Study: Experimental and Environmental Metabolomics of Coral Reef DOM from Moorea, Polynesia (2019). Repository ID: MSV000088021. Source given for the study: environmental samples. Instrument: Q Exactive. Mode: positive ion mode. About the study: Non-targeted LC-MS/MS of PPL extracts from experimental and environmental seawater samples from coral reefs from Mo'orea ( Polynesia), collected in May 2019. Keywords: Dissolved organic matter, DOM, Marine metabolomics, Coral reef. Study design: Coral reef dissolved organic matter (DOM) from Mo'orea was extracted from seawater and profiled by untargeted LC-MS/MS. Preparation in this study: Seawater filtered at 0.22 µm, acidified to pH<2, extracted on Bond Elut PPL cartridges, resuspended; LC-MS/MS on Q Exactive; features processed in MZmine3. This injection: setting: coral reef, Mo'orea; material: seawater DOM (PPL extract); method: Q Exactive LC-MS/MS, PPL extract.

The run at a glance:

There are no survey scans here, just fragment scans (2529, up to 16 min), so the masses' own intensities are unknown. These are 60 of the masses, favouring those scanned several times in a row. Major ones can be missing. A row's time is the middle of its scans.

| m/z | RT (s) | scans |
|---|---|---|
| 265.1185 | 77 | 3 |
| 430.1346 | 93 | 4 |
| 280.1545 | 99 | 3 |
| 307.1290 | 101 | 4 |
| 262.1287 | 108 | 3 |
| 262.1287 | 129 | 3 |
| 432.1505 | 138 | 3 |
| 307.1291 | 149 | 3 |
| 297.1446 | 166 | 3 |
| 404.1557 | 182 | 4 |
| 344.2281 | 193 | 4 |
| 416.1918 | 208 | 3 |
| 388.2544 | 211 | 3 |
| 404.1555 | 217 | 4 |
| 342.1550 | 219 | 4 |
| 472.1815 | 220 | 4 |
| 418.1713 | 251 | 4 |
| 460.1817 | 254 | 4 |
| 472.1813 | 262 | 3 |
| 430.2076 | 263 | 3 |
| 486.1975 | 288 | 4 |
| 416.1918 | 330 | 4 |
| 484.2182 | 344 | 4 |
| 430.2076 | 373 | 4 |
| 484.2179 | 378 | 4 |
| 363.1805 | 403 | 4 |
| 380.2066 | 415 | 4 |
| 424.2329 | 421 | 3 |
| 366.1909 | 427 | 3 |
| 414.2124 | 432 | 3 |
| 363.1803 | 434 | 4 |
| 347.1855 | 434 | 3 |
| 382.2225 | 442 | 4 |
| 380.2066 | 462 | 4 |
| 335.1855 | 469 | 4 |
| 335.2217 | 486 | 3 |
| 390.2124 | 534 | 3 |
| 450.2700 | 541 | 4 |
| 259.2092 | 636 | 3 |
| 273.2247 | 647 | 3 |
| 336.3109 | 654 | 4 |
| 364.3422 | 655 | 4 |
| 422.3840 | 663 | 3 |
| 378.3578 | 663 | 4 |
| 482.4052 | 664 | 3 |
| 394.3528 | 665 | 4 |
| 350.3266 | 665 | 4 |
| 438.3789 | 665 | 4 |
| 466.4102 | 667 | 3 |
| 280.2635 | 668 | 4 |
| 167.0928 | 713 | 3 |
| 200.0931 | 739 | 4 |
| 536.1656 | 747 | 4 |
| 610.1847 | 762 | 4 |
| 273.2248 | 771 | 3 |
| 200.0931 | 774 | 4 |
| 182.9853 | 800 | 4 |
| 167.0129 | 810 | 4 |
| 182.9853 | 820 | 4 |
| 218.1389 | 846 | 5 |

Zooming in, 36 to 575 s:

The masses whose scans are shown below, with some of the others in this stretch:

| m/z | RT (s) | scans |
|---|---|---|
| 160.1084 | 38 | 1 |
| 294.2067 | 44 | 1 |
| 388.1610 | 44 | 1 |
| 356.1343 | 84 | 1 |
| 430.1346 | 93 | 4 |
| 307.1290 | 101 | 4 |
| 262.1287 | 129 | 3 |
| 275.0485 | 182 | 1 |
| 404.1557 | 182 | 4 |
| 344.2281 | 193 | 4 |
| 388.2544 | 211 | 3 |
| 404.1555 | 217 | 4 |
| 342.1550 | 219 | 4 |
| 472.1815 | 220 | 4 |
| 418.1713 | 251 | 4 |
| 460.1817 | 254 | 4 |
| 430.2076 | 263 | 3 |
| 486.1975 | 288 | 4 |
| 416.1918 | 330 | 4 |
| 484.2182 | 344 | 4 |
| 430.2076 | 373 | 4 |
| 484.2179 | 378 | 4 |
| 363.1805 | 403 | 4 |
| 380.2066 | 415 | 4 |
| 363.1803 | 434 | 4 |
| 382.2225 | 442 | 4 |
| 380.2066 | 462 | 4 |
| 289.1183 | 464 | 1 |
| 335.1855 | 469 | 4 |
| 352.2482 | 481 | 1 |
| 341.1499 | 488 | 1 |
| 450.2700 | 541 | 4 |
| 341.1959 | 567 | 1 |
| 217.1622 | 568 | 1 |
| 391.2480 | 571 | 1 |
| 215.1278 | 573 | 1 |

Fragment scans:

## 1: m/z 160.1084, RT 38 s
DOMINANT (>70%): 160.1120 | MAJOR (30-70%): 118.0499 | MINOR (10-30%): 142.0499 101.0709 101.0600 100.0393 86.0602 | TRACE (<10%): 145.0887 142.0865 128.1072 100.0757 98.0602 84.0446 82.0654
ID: Fragments with one fitting formula: 101.0709 C4H9N2O+, 101.0600 C5H9O2+, 100.0757 C5H10NO+, 100.0393 C4H6NO2+, 98.0602 C5H8NO+, 86.0602 C4H8NO+, 84.0446 C4H6NO+, 82.0654 C5H8N+. Commonly read as 84.0446 (glutamate or glutamine fragment), though other structures fit.

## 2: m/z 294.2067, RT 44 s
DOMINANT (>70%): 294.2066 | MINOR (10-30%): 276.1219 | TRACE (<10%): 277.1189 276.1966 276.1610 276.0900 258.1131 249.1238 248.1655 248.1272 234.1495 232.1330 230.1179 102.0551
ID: Mass differences fit H2O to 276.1966. Fragments with one fitting formula: 102.0551 C4H8NO2+.

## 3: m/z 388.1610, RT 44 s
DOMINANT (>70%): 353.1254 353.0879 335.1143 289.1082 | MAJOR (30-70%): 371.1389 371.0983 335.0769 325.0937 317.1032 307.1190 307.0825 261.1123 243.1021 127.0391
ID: C17H26NO9+; most likely C17H22O9 as [M+NH4]+. No structure assigned.

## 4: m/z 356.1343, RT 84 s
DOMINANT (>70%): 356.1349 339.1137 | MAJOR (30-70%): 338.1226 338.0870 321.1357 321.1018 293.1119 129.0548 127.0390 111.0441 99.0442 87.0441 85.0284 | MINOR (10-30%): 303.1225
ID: Ion formula probably C16H22NO8+.
Peak formulas, by exact mass: 85.0284: C4H5O2+ | 87.0441: C4H7O2+ | 99.0442: C5H7O2+ | 111.0441: C6H7O2+ | 127.0390: C6H7O3+ | 129.0548: C6H9O3+ | 356.1349: C16H22NO8+ precursor

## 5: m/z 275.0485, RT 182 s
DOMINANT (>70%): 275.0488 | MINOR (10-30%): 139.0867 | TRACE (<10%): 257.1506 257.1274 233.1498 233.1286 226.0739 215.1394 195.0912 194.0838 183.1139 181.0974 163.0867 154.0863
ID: Mass differences fit SO3 to 195.0912.

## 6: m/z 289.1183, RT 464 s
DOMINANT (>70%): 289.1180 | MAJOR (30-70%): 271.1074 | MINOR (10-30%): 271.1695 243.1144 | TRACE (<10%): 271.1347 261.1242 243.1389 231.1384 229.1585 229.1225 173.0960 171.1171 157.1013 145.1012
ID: C15H17N2O4+; most likely C15H16N2O4 as [M+H]+. No structure assigned.
Peak formulas, by exact mass: 145.1012: C11H13+ (loss of C4H4N2O4) | 157.1013: C12H13+ (loss of C3H4N2O4) | 171.1171: C13H15+ (loss of C2H2N2O4) | 173.0960: C12H13O+ (loss of C3H4N2O3) | 261.1242: C14H17N2O3+ (loss of CO) | 271.1074: C15H15N2O3+ (loss of H2O) | 289.1180: C15H17N2O4+ precursor

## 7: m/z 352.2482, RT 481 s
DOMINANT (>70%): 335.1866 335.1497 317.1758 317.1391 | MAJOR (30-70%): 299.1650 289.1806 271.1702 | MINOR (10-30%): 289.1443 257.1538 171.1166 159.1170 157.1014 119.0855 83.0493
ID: C20H34NO4+; most likely C20H30O4 as [M+NH4]+. No structure assigned.

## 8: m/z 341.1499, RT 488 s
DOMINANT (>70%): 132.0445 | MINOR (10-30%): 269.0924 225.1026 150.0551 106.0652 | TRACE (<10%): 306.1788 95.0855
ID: Ion formula probably C19H21N2O4+.
Peak formulas, by exact mass: 106.0652: C7H8N+ | 132.0445: C8H6NO+ | 150.0551: C8H8NO2+ (loss of C11H13NO2) | 225.1026: C14H13N2O+ (loss of C5H8O3) | 269.0924: C15H13N2O3+ (loss of C4H8O)

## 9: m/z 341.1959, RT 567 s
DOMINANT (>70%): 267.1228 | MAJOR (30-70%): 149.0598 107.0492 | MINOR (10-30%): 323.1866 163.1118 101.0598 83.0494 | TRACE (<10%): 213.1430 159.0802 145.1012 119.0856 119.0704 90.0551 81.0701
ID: The ion is C18H29O6+.
Peak formulas, by exact mass: 81.0701: C6H9+ | 83.0494: C5H7O+ | 101.0598: C5H9O2+ | 107.0492: C7H7O+ | 119.0704: C5H11O3+ | 119.0856: C9H11+ | 145.1012: C11H13+ (loss of C7H16O6) | 149.0598: C9H9O2+ (loss of C9H20O4) | 159.0802: C11H11O+ | 163.1118: C11H15O+ (loss of C7H14O5) | 267.1228: C14H19O5+ (loss of C4H10O)

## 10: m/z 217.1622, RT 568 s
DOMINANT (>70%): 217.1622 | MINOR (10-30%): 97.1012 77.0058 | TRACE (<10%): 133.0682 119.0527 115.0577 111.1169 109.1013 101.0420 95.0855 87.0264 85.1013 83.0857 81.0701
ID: C12H25OS+; most likely C12H24OS as [M+H]+. No structure assigned.
Peak formulas, by exact mass: 77.0058: C2H5OS+ (loss of C10H20) | 81.0701: C6H9+ | 83.0857: C6H11+ (loss of C6H14OS) | 85.1013: C6H13+ (loss of C6H12OS) | 87.0264: C4H7S+ (loss of C8H18O) | 95.0855: C7H11+ | 97.1012: C7H13+ (loss of C5H12OS) | 101.0420: C5H9S+ (loss of C7H16O) | 109.1013: C8H13+ | 111.1169: C8H15+ (loss of C4H10OS) | 115.0577: C6H11S+ (loss of C6H14O) | 119.0527: C5H11OS+ (loss of C7H14) | 133.0682: C6H13OS+ (loss of C6H12) | 217.1622: C12H25OS+ precursor

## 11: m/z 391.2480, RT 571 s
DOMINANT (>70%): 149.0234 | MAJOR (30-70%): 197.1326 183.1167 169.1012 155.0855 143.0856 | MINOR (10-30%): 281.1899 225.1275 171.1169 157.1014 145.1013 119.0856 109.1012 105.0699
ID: C23H35O5+; most likely C23H34O5 as [M+H]+. No structure assigned.
Peak formulas, by exact mass: 105.0699: C8H9+ | 109.1012: C8H13+ | 119.0856: C9H11+ | 143.0856: C11H11+ | 145.1013: C11H13+ | 149.0234: C8H5O3+ | 155.0855: C12H11+ | 157.1014: C12H13+ | 169.1012: C13H13+ | 171.1169: C13H15+ | 183.1167: C14H15+ | 197.1326: C15H17+ (loss of C8H18O5) | 281.1899: C20H25O+

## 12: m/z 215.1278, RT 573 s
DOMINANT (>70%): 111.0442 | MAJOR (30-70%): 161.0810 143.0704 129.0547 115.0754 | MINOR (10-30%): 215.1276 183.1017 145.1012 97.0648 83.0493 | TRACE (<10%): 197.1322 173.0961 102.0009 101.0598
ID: The ion is C11H19O4+.
Peak formulas, by exact mass: 83.0493: C5H7O+ (loss of C6H12O3) | 97.0648: C6H9O+ (loss of C5H10O3) | 101.0598: C5H9O2+ (loss of C6H10O2) | 111.0442: C6H7O2+ (loss of C5H12O2) | 115.0754: C6H11O2+ (loss of C5H8O2) | 129.0547: C6H9O3+ (loss of C5H10O) | 143.0704: C7H11O3+ (loss of C4H8O) | 161.0810: C7H13O4+ (loss of C4H6) | 183.1017: C10H15O3+ (loss of CH4O) | 215.1276: C11H19O4+ precursor

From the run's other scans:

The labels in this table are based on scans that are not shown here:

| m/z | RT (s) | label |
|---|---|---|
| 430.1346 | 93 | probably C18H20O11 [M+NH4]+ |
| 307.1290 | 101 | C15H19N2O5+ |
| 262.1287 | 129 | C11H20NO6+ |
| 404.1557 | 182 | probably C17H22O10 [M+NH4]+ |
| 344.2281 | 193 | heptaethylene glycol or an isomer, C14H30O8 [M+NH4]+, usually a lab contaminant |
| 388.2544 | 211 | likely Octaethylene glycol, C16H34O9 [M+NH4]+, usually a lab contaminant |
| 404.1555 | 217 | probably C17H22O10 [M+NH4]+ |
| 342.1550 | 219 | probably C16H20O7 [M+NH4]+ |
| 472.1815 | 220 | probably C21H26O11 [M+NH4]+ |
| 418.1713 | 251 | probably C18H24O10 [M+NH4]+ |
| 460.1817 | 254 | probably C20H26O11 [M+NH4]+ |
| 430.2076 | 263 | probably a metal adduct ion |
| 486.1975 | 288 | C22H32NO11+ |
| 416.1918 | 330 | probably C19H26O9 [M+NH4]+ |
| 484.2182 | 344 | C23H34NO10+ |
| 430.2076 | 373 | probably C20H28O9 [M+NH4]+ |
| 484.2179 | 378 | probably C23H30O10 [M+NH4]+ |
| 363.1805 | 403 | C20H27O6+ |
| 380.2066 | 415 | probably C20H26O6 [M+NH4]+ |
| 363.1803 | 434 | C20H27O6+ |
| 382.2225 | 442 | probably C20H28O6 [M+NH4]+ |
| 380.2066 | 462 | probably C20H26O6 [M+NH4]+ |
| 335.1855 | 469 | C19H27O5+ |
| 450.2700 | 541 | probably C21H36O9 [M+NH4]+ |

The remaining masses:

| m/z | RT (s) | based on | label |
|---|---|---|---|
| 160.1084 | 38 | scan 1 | not assigned |
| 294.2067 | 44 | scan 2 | not assigned |
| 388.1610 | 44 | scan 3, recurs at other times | probably C17H22O9 [M+NH4]+ (perhaps background, or a peak's tail) |
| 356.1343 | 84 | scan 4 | tentatively C16H22NO8+ |
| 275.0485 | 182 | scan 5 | not assigned |
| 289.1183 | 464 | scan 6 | probably C15H16N2O4 [M+H]+ |
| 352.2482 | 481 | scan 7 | probably C20H30O4 [M+NH4]+ |
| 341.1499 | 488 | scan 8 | tentatively C19H21N2O4+ |
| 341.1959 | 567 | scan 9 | C18H29O6+ |
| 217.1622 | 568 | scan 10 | probably C12H24OS [M+H]+ |
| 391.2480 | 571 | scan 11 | probably C23H34O5 [M+H]+ |
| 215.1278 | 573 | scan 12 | C11H19O4+ |